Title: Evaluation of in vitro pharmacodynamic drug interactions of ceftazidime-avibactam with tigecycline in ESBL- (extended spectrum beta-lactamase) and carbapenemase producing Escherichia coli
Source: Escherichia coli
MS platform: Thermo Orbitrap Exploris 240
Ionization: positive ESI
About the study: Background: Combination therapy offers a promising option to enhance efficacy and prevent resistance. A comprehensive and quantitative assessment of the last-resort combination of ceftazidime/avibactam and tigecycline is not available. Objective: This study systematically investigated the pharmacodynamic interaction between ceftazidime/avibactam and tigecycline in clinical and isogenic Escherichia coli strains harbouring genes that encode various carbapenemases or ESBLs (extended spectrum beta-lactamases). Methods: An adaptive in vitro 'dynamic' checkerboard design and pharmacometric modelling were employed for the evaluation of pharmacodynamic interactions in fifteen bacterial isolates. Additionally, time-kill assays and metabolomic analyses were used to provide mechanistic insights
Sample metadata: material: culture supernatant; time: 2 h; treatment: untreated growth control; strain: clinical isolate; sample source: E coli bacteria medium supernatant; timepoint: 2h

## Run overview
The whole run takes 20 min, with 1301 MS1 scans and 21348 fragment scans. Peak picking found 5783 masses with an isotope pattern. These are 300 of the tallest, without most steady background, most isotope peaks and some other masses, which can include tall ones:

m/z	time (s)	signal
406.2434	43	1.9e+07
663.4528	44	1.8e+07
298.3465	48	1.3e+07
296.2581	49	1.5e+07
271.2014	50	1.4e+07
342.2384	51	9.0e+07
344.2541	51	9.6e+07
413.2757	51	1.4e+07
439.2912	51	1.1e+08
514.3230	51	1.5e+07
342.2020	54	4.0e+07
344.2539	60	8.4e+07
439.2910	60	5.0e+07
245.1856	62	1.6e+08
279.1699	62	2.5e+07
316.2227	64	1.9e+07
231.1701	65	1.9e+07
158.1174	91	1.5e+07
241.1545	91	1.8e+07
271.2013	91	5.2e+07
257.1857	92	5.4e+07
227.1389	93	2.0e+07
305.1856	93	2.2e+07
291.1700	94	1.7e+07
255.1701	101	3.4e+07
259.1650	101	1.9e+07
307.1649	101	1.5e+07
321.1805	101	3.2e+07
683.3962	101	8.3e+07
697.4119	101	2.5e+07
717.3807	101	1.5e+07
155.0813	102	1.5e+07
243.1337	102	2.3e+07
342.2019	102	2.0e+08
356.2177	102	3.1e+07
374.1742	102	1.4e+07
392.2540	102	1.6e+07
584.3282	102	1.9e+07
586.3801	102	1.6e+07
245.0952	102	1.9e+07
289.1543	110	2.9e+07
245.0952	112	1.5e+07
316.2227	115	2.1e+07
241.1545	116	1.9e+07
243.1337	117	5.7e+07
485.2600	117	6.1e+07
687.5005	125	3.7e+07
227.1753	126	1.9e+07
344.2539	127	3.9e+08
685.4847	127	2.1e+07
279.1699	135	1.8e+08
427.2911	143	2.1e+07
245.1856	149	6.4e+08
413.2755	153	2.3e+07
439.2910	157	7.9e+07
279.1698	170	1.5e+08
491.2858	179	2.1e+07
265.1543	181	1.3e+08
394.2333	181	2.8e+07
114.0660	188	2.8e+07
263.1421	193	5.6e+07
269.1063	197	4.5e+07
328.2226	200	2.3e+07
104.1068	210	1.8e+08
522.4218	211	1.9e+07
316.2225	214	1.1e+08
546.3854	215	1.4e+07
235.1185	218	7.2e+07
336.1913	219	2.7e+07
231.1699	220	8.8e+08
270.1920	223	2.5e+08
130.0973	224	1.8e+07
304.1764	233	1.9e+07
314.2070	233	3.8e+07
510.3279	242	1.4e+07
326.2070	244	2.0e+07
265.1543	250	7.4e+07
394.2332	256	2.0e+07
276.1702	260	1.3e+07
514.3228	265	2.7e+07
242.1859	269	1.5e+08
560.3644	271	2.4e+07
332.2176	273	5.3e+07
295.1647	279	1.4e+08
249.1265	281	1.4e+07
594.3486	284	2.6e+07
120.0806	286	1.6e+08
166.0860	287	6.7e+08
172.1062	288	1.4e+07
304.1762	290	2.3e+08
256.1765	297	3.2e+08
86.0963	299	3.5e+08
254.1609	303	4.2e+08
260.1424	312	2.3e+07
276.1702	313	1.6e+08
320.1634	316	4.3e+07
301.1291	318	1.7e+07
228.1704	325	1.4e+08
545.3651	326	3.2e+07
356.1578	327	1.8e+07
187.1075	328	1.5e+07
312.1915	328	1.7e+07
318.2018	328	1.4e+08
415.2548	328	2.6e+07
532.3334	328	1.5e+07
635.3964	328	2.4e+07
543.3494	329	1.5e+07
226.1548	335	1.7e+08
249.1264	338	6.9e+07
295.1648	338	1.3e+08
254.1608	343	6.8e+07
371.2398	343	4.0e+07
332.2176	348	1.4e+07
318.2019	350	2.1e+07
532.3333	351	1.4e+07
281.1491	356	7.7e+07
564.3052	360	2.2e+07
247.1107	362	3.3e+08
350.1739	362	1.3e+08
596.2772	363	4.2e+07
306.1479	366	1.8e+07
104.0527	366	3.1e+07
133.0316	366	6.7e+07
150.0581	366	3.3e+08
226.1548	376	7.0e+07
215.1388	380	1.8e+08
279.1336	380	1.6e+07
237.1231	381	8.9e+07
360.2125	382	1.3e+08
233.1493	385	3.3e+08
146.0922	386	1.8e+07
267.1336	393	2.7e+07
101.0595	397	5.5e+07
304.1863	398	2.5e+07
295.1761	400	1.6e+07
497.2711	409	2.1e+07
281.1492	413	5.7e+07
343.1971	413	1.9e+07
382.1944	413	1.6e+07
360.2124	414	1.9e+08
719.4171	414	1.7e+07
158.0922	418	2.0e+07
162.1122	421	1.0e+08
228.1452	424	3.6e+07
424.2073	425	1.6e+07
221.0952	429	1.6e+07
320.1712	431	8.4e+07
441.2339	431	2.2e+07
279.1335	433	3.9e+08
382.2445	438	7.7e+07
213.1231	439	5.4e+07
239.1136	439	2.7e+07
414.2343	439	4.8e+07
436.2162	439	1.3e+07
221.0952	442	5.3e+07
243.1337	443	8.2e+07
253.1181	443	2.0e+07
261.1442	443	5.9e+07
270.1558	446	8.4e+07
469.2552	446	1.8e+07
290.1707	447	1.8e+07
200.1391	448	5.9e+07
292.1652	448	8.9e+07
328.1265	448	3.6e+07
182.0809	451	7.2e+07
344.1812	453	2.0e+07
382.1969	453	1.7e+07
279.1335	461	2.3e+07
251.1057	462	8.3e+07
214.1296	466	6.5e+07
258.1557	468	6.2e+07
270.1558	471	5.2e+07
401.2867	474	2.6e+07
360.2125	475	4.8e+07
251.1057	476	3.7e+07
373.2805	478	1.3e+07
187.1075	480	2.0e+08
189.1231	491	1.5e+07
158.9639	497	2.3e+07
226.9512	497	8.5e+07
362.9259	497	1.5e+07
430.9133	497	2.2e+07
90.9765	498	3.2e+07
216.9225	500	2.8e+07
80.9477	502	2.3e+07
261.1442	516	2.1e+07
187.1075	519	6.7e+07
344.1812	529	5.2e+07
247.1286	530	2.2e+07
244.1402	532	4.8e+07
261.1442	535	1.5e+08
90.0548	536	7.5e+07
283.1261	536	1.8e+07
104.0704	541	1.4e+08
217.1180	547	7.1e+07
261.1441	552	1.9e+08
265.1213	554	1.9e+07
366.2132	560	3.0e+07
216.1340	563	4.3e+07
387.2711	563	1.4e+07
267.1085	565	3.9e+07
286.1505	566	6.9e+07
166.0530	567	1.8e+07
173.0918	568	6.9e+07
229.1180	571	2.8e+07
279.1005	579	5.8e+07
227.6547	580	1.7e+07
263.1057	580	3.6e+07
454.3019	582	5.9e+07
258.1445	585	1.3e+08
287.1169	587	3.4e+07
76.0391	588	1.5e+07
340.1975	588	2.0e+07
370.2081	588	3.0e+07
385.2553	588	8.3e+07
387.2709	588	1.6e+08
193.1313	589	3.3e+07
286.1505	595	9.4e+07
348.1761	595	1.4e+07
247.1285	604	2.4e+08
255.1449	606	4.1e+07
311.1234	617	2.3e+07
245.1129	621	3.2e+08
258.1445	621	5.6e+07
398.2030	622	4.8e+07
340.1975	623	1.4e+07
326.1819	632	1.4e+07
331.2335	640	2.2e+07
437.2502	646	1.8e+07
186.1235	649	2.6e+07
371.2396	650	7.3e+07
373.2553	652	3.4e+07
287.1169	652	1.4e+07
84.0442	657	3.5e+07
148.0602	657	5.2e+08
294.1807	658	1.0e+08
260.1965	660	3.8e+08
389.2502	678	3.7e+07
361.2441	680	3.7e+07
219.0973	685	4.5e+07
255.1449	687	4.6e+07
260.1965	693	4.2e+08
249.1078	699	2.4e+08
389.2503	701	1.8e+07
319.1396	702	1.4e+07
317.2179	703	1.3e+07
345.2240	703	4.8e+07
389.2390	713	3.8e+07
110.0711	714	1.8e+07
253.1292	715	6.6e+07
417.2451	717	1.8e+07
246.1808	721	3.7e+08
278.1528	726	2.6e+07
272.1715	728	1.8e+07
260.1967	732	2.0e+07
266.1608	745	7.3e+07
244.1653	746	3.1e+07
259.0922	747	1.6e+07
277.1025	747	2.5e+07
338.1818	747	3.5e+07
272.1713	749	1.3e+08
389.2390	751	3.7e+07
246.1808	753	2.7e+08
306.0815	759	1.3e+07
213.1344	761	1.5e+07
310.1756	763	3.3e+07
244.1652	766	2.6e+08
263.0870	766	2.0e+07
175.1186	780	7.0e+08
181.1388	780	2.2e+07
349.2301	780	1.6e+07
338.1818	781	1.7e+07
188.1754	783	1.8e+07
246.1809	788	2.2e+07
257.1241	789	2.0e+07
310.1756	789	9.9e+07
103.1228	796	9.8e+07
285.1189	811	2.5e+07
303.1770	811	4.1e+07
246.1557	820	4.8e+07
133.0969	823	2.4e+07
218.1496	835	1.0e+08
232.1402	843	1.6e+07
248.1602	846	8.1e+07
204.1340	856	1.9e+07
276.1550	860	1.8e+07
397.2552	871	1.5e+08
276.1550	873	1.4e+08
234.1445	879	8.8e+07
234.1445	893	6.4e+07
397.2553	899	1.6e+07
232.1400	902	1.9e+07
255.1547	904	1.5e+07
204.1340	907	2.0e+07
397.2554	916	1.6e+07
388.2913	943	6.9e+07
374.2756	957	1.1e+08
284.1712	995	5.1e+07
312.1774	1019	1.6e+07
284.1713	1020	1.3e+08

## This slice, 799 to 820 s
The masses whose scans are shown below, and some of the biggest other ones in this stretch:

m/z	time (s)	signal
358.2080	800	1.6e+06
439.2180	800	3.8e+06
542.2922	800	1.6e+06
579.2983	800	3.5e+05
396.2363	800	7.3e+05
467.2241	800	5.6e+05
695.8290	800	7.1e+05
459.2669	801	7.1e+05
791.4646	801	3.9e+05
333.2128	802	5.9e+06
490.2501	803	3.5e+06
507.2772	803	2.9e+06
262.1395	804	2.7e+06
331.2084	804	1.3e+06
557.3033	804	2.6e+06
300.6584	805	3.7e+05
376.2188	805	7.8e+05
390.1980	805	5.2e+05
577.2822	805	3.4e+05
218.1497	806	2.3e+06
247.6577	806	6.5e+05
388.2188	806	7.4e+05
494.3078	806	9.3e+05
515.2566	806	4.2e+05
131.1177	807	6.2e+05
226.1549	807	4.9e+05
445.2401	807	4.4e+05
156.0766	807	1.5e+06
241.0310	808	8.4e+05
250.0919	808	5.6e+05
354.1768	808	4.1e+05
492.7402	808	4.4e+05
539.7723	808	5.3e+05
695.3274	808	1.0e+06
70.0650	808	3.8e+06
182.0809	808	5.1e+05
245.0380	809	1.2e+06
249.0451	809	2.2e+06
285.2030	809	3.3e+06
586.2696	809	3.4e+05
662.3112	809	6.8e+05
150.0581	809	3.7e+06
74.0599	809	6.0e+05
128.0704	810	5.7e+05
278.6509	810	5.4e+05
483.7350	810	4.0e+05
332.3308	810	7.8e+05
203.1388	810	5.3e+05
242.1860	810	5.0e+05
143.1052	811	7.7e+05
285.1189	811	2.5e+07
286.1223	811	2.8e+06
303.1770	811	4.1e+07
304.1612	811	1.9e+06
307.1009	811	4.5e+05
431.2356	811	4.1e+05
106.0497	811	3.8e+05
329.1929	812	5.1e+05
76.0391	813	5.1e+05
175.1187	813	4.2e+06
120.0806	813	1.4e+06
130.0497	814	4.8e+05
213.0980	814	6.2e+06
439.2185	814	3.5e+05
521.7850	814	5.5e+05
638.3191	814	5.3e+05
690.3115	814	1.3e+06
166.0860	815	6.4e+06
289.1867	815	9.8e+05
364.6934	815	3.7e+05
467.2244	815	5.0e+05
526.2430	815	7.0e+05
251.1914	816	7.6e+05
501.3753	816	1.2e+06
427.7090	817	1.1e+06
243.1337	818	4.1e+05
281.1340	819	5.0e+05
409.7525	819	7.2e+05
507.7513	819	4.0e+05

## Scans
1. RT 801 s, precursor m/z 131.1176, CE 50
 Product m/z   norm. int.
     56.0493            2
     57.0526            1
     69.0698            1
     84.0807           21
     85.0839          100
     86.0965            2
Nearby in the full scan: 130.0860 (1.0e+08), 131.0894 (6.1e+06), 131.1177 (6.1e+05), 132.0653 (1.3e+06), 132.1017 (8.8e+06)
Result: C6H15N2O+; most likely C6H14N2O as [M+H]+. No structure assigned. Some main peaks are unassigned, so the spectrum may be mixed. The spectrum may be mixed.

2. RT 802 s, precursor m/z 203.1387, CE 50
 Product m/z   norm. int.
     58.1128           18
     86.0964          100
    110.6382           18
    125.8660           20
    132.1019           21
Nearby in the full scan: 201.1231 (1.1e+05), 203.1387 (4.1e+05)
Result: C9H19N2O3+; most likely C9H18N2O3 as [M+H]+. No structure assigned. Estimated probability 0.83. Likely class: Carboxylic acids and derivatives.
Peaks:
- 86.0964 C5H12N+
- 132.1019 C6H14NO2+ (loss of C3H5NO)
Candidates for C9H18N2O3 [M+H]+, with the chance of each:
- 0.37 Ala-Leu, CC(C)CC(NC(=O)C(C)N)C(=O)O
- 0.07 Ala-Ile, CCC(C)C(NC(=O)C(C)N)C(=O)O
- 0.05 Leu-ala, CC(C)CC(N)C(=O)NC(C)C(=O)O
- 0.03 H-Beta-Ala-Leu-OH, CC(C)CC(NC(=O)CCN)C(=O)O
- 0.48 something else

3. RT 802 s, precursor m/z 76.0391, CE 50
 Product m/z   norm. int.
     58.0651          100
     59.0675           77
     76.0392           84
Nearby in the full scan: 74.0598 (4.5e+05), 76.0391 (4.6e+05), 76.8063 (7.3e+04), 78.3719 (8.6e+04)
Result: Tentative composition C2H6NO2+. Some main peaks are unassigned, so the spectrum may be mixed.

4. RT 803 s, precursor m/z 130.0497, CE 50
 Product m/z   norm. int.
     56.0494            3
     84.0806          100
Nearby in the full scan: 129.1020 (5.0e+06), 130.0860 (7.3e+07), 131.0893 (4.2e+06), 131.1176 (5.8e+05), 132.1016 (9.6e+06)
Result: Tentative composition C5H8NO3+. Some main peaks are unassigned, so the spectrum may be mixed. The spectrum may be mixed.

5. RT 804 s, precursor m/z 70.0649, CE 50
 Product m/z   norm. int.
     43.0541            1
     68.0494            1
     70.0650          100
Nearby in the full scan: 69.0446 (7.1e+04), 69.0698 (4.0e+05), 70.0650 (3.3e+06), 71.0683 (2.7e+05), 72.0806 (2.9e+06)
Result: Composition C4H8N+; not identified further. Possibly formed in the source.

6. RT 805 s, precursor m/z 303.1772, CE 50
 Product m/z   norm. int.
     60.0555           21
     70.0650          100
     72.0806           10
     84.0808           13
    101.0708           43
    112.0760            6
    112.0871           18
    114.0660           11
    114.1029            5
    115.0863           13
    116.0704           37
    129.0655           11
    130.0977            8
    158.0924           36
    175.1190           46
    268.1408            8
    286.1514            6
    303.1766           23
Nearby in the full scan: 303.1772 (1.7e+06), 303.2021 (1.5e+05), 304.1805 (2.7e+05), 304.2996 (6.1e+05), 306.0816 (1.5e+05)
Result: Composition C11H23N6O4+; not identified further. Estimated probability 1.00. Likely class: Polypeptides.
Peaks:
- 70.0650 C4H8N+
- 72.0806 C4H10N+
- 84.0808 C5H10N+
- 101.0708 C4H9N2O+
- 112.0760 C6H10NO+
- 112.0871 C5H10N3+
- 114.0660 C4H8N3O+
- 114.1029 C5H12N3+
- 115.0863 C5H11N2O+
- 116.0704 C5H10NO2+
- 129.0655 C5H9N2O2+
- 130.0977 C5H12N3O+
- 158.0924 C6H12N3O2+
- 175.1190 C6H15N4O2+
- 268.1408 C11H18N5O3+ (loss of H2O + NH3)
- 286.1514 C11H20N5O4+ (loss of NH3)
- 303.1766 precursor

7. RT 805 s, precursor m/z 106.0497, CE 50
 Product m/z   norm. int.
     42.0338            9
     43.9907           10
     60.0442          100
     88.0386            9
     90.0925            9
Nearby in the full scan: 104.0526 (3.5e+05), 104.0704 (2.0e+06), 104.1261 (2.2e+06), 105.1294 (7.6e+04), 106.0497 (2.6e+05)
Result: Likely SERINE, NC(CO)C(=O)O (C3H7NO3, [M+H]+). Estimated probability 0.72. Likely class: Carboxylic acids and derivatives.
Peaks:
- 42.0338 C2H4N+ (loss of CH2O2 + H2O)
- 60.0442 C2H6NO+ (loss of CH2O2)
- 88.0386 C3H6NO2+ (loss of H2O)
Candidates for C3H7NO3 [M+H]+, with the chance of each:
- 0.72 SERINE, NC(CO)C(=O)O
- 0.28 something else

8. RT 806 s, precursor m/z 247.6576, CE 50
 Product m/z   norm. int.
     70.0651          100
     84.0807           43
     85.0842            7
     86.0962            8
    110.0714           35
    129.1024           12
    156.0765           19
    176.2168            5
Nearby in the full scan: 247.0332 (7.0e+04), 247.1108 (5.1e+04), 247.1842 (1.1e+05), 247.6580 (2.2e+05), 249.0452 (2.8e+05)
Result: Formula: undetermined. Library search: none.

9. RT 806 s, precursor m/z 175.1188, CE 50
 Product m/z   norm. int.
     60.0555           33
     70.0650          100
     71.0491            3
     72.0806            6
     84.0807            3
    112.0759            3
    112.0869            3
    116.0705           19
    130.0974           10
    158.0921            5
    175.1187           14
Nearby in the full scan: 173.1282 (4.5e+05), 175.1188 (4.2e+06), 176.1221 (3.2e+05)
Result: C6H14N4O2, seen as [M+H]+. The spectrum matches Arginine, N=C(N)NCCCC(N)C(=O)O (MSI level 2). Class: Carboxylic acids and derivatives.
Peaks:
- 70.0650 C4H8N+
- 71.0491 C4H7O+
- 72.0806 C4H10N+
- 112.0869 C5H10N3+ (loss of CH5NO2)
- 116.0705 C5H10NO2+ (piece *CCCC(N)C(=O)O)
- 130.0974 C5H12N3O+ (loss of CH3NO)
- 158.0921 C6H12N3O2+ (loss of NH3)
- 175.1187 precursor

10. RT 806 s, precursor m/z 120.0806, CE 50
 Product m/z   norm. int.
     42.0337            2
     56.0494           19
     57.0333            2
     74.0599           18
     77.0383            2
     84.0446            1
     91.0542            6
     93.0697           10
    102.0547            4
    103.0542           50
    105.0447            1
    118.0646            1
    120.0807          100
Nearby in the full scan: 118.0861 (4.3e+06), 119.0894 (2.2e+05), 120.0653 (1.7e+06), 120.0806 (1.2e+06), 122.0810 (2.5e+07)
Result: Composition C8H10N+; not identified further. Possibly formed in the source. Estimated probability 1.00.
Peaks:
- 56.0494 C3H6N+ (loss of C5H4)
- 77.0383 C6H5+ (loss of C2H5N)
- 91.0542 C7H7+ (loss of CH3N)
- 93.0697 C7H9+ (loss of HCN)
- 103.0542 C8H7+ (loss of NH3)
- 120.0807 precursor

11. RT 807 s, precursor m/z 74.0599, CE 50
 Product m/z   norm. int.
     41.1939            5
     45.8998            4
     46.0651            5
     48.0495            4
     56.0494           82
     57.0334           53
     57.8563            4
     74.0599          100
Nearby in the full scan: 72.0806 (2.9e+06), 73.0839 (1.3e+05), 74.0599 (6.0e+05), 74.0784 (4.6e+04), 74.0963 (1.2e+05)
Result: C3H8NO+; most likely C3H7NO as [M+H]+. No structure assigned. Estimated probability 0.89.
Peaks:
- 46.0651 C2H8N+ (loss of CO)
- 56.0494 C3H6N+ (loss of H2O)
- 57.0334 C3H5O+ (loss of NH3)
- 74.0599 precursor
Candidates for C3H7NO [M+H]+, with the chance of each:
- 0.39 Aminoacetone, CC(=O)CN
- 0.09 Propanamide, CCC(N)=O
- 0.03 2-aminoprop-2-en-1-ol, C=C(N)CO
- 0.49 something else

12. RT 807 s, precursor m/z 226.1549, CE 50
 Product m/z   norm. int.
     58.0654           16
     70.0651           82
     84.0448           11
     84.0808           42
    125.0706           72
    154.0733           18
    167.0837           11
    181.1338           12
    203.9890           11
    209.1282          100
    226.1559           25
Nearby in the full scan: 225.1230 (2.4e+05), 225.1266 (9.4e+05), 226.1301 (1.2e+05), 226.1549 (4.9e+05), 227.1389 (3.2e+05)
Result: C11H20N3O2+; most likely C11H19N3O2 as [M+H]+. No structure assigned. Estimated probability 0.81. Likely class: Carboxylic acids and derivatives.
Peaks:
- 58.0654 C3H8N+
- 70.0651 C4H8N+
- 84.0448 C4H6NO+
- 84.0808 C5H10N+
- 125.0706 C6H9N2O+
- 154.0733 C7H10N2O2+•
- 181.1338 C10H17N2O+ (loss of CH3NO)
- 209.1282 C11H17N2O2+ (loss of NH3)
- 226.1559 precursor

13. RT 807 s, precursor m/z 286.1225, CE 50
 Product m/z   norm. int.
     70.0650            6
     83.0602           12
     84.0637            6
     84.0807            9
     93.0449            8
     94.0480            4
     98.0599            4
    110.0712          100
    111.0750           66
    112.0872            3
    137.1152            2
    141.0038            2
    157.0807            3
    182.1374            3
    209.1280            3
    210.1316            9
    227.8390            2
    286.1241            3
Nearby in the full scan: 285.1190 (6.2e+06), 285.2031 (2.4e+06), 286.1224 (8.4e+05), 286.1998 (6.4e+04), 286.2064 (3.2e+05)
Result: C11H17N4O5+; most likely C11H16N4O5 as [M+H]+. No structure assigned. Estimated probability 0.92. Likely class: Carboxylic acids and derivatives. What was isolated is the M+1 isotope of that ion.

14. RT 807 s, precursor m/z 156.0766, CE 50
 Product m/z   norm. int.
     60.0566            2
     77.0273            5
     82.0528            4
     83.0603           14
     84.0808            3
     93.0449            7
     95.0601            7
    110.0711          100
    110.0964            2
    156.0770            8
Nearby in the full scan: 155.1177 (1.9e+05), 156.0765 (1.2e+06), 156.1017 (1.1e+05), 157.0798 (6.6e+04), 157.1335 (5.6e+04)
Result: histidine, C6H9N3O2, [M+H]+, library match (level 2). SMILES NC(Cc1cnc[nH]1)C(=O)O. Compound class: Organic acids and derivatives > Carboxylic acids and derivatives.
Peaks:
- 83.0603 C4H7N2+ (piece *Cc1cnc[nH]1)
- 93.0449 C5H5N2+ (loss of CH5NO2)
- 95.0601 C5H7N2+ (loss of CH3NO2)
- 110.0711 C5H8N3+ histidine immonium
- 156.0770 precursor

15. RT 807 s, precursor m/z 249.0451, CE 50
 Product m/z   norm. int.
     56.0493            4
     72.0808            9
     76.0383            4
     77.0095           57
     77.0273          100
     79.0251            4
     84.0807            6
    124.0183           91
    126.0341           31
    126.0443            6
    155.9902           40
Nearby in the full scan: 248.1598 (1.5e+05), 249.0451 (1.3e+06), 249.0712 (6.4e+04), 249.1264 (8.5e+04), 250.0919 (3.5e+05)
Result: Formula: undetermined. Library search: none.

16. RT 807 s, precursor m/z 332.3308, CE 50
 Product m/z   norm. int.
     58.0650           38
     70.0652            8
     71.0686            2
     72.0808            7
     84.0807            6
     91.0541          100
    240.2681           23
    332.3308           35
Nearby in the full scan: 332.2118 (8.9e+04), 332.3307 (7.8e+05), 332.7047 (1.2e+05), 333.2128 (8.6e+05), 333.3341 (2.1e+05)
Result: Composition C23H42N+; not identified further. Estimated probability 1.00. Likely class: Benzene and substituted derivatives.
Peaks:
- 58.0650 C3H8N+
- 70.0652 C4H8N+
- 72.0808 C4H10N+
- 84.0807 C5H10N+
- 91.0541 C7H7+
- 240.2681 C16H34N+ (loss of C7H8)
- 332.3308 precursor

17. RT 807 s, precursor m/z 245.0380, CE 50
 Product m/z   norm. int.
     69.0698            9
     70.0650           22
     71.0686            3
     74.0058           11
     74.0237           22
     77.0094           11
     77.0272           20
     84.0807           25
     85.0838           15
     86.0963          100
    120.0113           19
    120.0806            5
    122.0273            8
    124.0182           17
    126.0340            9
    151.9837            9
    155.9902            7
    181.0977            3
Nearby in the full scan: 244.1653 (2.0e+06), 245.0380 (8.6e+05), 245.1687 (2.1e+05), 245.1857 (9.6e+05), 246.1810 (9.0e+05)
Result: Fragments with one fitting formula: 74.0237 C2H4NO2+. Formula: undetermined. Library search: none. The spectrum may be mixed.

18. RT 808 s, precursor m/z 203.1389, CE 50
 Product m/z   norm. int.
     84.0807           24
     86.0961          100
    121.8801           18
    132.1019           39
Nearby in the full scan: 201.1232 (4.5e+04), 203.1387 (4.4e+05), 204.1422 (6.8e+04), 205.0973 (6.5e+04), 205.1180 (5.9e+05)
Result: C9H19N2O3+; most likely C9H18N2O3 as [M+H]+. No structure assigned. Estimated probability 0.97. Likely class: Carboxylic acids and derivatives.
Peaks:
- 84.0807 C5H10N+
- 86.0961 C5H12N+
- 132.1019 C6H14NO2+ (loss of C3H5NO)
Candidates for C9H18N2O3 [M+H]+, with the chance of each:
- 0.39 Ala-Leu, CC(C)CC(NC(=O)C(C)N)C(=O)O
- 0.10 Ala-Ile, CCC(C)C(NC(=O)C(C)N)C(=O)O
- 0.51 something else

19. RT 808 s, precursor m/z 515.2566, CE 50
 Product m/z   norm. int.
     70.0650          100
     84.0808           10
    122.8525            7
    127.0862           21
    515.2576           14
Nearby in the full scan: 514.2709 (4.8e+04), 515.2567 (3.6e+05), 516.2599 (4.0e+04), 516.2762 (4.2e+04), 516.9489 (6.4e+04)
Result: Tentative composition C20H35N8O8+. Estimated probability 0.51.
Peaks:
- 70.0650 C4H8N+
- 84.0808 C5H10N+
- 127.0862 C6H11N2O+
- 515.2576 precursor

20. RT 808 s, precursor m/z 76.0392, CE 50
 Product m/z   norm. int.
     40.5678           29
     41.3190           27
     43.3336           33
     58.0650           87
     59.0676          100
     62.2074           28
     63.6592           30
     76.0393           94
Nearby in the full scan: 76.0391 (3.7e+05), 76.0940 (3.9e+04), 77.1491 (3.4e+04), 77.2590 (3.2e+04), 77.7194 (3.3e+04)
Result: Tentative composition C2H6NO2+. Some main peaks are unassigned, so the spectrum may be mixed.

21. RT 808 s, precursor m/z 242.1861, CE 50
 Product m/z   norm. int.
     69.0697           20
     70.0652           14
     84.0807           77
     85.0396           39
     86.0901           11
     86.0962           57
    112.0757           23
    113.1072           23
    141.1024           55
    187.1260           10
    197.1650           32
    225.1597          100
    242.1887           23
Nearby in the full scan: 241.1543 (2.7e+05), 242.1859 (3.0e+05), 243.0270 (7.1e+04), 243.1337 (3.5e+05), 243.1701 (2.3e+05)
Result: C12H24N3O2+; most likely C12H23N3O2 as [M+H]+. No structure assigned. Estimated probability 0.74.
Peaks:
- 69.0697 C5H9+
- 70.0652 C4H8N+
- 84.0807 C5H10N+
- 85.0396 C3H5N2O+
- 86.0962 C5H12N+
- 112.0757 C6H10NO+
- 113.1072 C6H13N2+
- 141.1024 C7H13N2O+
- 197.1650 C11H21N2O+ (loss of CH3NO)
- 225.1597 C12H21N2O2+ (loss of NH3)
- 242.1887 precursor
Candidates for C12H23N3O2 [M+H]+, with the chance of each:
- 0.34 3-(4-aminobutyl)-6-(2-methylpropyl)piperazine-2,5-dione, CC(C)CC1NC(=O)C(CCCCN)NC1=O
- 0.12 3-(4-aminobutyl)-6-[(2S)-butan-2-yl]piperazine-2,5-dione, CCC(C)C1NC(=O)C(CCCCN)NC1=O (in silico)
- 0.54 something else

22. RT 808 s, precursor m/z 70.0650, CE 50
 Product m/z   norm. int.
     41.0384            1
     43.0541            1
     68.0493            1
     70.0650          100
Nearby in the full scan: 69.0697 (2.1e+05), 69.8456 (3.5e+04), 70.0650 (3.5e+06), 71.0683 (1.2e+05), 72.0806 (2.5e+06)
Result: Composition C4H8N+; not identified further. Possibly formed in the source. Estimated probability 0.99.
Peaks:
- 41.0384 C3H5+ (loss of CH3N)
- 43.0541 C3H7+ (loss of HCN)
- 70.0650 precursor

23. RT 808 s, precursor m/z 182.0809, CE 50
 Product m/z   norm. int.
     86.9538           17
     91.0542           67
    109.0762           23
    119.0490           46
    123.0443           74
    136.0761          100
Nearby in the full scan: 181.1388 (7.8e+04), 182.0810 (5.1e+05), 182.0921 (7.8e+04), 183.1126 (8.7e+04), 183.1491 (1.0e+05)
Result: Tyrosine, NC(Cc1ccc(O)cc1)C(=O)O; C9H11NO3, [M+H]+. No standard was run. Estimated probability 0.92. Likely class: Carboxylic acids and derivatives.
Peaks:
- 91.0542 C7H7+ benzyl/tropylium
- 119.0490 C8H7O+ (loss of CH5NO2)
- 123.0443 C7H7O2+ (loss of C2H5NO)
- 136.0761 C8H10NO+ tyrosine immonium
Candidates for C9H11NO3 [M+H]+, with the chance of each:
- 0.92 Tyrosine, NC(Cc1ccc(O)cc1)C(=O)O
- 0.08 something else

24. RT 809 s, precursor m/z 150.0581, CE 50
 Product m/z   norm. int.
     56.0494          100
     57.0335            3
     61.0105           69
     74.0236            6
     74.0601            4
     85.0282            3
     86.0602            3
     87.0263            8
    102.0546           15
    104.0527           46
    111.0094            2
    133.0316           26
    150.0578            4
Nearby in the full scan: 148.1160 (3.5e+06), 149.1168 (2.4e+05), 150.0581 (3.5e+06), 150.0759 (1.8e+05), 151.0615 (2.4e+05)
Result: Putatively Methionine (C5H11NO2S, [M+H]+): CSCCC(N)C(=O)O. (Organic acids and derivatives / Carboxylic acids and derivatives).
Peaks:
- 56.0494 C3H6N+ (loss of C2H6O2S)
- 57.0335 C3H5O+ (loss of C2H7NOS)
- 61.0105 C2H5S+ (loss of C3H7NO2)
- 74.0236 C2H4NO2+ (loss of C3H8S)
- 74.0601 C3H8NO+ (loss of C2H4OS)
- 85.0282 C4H5O2+
- 87.0263 C4H7S+ (loss of CH5NO2)
- 102.0546 C4H8NO2+ (loss of CH4S)
- 104.0527 C4H10NS+ (loss of CH2O2)
- 133.0316 C5H9O2S+ (loss of NH3)
- 150.0578 precursor

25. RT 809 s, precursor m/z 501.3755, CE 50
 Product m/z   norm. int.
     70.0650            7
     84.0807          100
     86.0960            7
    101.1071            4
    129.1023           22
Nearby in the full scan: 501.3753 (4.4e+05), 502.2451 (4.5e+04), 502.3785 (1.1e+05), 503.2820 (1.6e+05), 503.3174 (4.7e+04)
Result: Composition C24H49N6O5+; not identified further. Estimated probability 0.99. Likely class: Polypeptides.
Peaks:
- 70.0650 C4H8N+
- 84.0807 C5H10N+
- 86.0960 C5H12N+
- 129.1023 C6H13N2O+

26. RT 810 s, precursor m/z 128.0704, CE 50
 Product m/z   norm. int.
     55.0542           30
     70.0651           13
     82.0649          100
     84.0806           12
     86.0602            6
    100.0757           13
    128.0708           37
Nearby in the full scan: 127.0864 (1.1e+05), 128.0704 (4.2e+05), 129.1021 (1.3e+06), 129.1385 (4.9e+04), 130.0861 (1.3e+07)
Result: Composition C6H10NO2+; not identified further. Estimated probability 1.00.
Peaks:
- 55.0542 C4H7+ (loss of C2H3NO2)
- 70.0651 C4H8N+ (loss of C2H2O2)
- 82.0649 C5H8N+ (loss of CH2O2)
- 84.0806 C5H10N+ (loss of CO2)
- 86.0602 C4H8NO+ (loss of C2H2O)
- 100.0757 C5H10NO+ (loss of CO)
- 128.0708 precursor

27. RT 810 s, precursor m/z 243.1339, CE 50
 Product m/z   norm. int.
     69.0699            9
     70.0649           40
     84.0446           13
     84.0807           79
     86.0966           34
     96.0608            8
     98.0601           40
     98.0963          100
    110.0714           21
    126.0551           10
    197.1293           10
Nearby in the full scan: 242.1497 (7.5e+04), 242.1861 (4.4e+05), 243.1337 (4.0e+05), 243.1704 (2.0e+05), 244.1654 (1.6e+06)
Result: Composition C11H19N2O4+; not identified further. Estimated probability 0.99.
Peaks:
- 69.0699 C5H9+
- 70.0649 C4H8N+
- 84.0446 C4H6NO+
- 84.0807 C5H10N+
- 86.0966 C5H12N+
- 98.0601 C5H8NO+
- 98.0963 C6H12N+
- 126.0551 C6H8NO2+

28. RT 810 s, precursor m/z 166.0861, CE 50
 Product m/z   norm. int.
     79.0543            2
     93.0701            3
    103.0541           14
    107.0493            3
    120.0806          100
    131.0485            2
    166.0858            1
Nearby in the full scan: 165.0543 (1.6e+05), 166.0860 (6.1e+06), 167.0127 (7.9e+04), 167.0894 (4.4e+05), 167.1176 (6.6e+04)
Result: Level 2: Phenylalanine | C9H11NO2 | [M+H]+ | NC(Cc1ccccc1)C(=O)O. Belongs to Carboxylic acids and derivatives.
Peaks:
- 79.0543 C6H7+ (loss of C3H5NO2)
- 93.0701 C7H9+ (loss of C2H3NO2)
- 103.0541 C8H7+ (loss of CH5NO2)
- 107.0493 C7H7O+ (loss of C2H5NO)
- 120.0806 C8H10N+ (loss of CH2O2)
- 131.0485 C9H7O+ (loss of H2O + NH3)
- 166.0858 precursor

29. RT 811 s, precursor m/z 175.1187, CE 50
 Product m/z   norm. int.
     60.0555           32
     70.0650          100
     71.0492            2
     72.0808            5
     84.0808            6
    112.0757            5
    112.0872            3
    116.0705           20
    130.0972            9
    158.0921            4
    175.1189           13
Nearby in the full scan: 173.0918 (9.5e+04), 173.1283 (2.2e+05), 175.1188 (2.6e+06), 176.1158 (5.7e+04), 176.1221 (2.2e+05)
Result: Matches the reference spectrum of Arginine. Formula C6H14N4O2, ion [M+H]+, structure C(N)(CCCNC(=N)N)C(=O)O. Class: Organic acids and derivatives / Carboxylic acids and derivatives.
Peaks:
- 70.0650 C4H8N+
- 71.0492 C4H7O+
- 72.0808 C4H10N+
- 112.0872 C5H10N3+ (loss of CH5NO2)
- 116.0705 C5H10NO2+ (piece *CCCC(N)C(=O)O)
- 130.0972 C5H12N3O+ (loss of CH3NO)
- 158.0921 C6H12N3O2+ (loss of NH3)
- 175.1189 precursor

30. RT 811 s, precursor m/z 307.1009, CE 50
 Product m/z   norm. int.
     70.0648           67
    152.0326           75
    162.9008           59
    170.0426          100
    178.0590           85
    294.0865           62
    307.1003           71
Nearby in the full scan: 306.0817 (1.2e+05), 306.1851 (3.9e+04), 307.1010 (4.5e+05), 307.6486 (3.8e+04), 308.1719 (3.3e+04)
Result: C11H16N4NaO5+; most likely C11H16N4O5 as [M+Na]+. No structure assigned. Estimated probability 0.97. Likely class: Carboxylic acids and derivatives.
Peaks:
- 70.0648 C4H8N+
- 170.0426 C5H9NNaO4+
- 178.0590 C6H9N3NaO2+
- 307.1003 precursor
Candidates for C11H16N4O5 [M+Na]+, with the chance of each:
- 0.10 gamma-Glu-His, NC(CCC(=O)NC(Cc1cnc[nH]1)C(=O)O)C(=O)O
- 0.05 Histidylglutamic acid, NC(Cc1c[nH]cn1)C(=O)NC(CCC(=O)O)C(=O)O
- 0.85 something else

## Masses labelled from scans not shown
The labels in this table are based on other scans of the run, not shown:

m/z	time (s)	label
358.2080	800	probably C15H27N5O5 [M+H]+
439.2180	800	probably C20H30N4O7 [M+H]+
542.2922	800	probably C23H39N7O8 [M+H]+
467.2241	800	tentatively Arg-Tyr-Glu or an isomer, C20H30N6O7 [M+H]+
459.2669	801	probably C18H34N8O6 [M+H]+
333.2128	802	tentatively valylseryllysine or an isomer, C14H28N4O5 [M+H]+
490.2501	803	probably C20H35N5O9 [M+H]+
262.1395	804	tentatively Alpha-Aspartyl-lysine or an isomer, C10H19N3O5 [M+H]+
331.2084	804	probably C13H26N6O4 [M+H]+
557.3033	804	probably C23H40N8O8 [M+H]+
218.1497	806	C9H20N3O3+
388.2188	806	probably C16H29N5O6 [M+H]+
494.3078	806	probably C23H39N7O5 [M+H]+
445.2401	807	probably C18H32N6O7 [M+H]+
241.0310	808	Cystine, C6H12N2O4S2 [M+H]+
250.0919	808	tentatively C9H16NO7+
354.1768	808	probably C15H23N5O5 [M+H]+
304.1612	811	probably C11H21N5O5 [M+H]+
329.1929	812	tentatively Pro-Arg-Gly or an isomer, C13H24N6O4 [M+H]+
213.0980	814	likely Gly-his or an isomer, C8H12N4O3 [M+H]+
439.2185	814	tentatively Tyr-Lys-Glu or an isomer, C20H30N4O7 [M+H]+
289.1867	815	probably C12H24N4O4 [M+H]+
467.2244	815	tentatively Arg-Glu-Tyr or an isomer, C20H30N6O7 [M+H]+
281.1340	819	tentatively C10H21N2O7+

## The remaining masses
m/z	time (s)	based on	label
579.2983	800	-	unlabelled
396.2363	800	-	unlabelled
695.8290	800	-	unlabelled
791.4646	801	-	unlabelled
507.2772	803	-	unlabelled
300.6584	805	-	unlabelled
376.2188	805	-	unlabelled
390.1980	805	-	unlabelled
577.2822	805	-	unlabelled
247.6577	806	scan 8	unlabelled
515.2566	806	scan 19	tentatively C20H35N8O8+
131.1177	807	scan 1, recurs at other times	probably C6H14N2O [M+H]+ (the spectrum may be mixed) (perhaps background, or a peak's tail)
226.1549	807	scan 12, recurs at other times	probably C11H19N3O2 [M+H]+ (perhaps background, or a peak's tail)
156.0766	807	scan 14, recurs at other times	putatively histidine, C6H9N3O2 [M+H]+ (perhaps background, or a peak's tail)
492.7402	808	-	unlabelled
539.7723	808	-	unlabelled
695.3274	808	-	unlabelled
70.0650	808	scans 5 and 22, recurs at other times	probably C4H8N+ (perhaps background, or a peak's tail)
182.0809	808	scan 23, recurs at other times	Tyrosine, C9H11NO3 [M+H]+ (perhaps background, or a peak's tail)
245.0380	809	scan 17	unlabelled
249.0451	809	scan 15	unlabelled
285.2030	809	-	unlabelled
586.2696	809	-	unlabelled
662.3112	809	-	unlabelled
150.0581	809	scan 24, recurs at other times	putatively Methionine, C5H11NO2S [M+H]+ (perhaps background, or a peak's tail)
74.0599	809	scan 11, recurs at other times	probably C3H7NO [M+H]+ (perhaps background, or a peak's tail)
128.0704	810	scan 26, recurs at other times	C6H10NO2+ (perhaps background, or a peak's tail)
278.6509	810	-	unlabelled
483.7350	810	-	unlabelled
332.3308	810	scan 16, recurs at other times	C23H42N+ (perhaps background, or a peak's tail)
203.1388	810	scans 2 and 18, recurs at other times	probably C9H18N2O3 [M+H]+ (perhaps background, or a peak's tail)
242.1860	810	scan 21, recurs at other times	probably C12H23N3O2 [M+H]+ (perhaps background, or a peak's tail)
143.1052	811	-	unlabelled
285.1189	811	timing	probably [M+H]+ of the molecule that gives 307.1009 (C11H16N4O5)
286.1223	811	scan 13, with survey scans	probably an isotope peak of 285.1189
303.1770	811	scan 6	C11H23N6O4+
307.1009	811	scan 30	probably C11H16N4O5 [M+Na]+
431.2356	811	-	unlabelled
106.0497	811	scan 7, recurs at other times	likely SERINE, C3H7NO3 [M+H]+ (perhaps background, or a peak's tail)
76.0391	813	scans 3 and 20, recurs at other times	tentatively C2H6NO2+ (the spectrum may be mixed) (perhaps background, or a peak's tail)
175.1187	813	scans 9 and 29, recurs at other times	putatively Arginine, C6H14N4O2 [M+H]+ (perhaps background, or a peak's tail)
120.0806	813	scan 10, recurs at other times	C8H10N+ (perhaps background, or a peak's tail)
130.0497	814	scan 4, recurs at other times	tentatively C5H8NO3+ (the spectrum may be mixed) (perhaps background, or a peak's tail)
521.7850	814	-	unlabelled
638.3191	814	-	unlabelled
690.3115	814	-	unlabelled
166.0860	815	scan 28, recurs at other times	putatively Phenylalanine, C9H11NO2 [M+H]+ (perhaps background, or a peak's tail)
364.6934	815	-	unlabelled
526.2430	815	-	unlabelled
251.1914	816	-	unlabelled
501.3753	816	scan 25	C24H49N6O5+
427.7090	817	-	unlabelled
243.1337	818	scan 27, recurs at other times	C11H19N2O4+ (perhaps background, or a peak's tail)
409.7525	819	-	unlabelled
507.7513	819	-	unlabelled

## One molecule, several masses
- At 811 s, 2 masses probably come from one molecule, C11H16N4O5: 307.1009 [M+Na]+ and 285.1189 [M+H]+.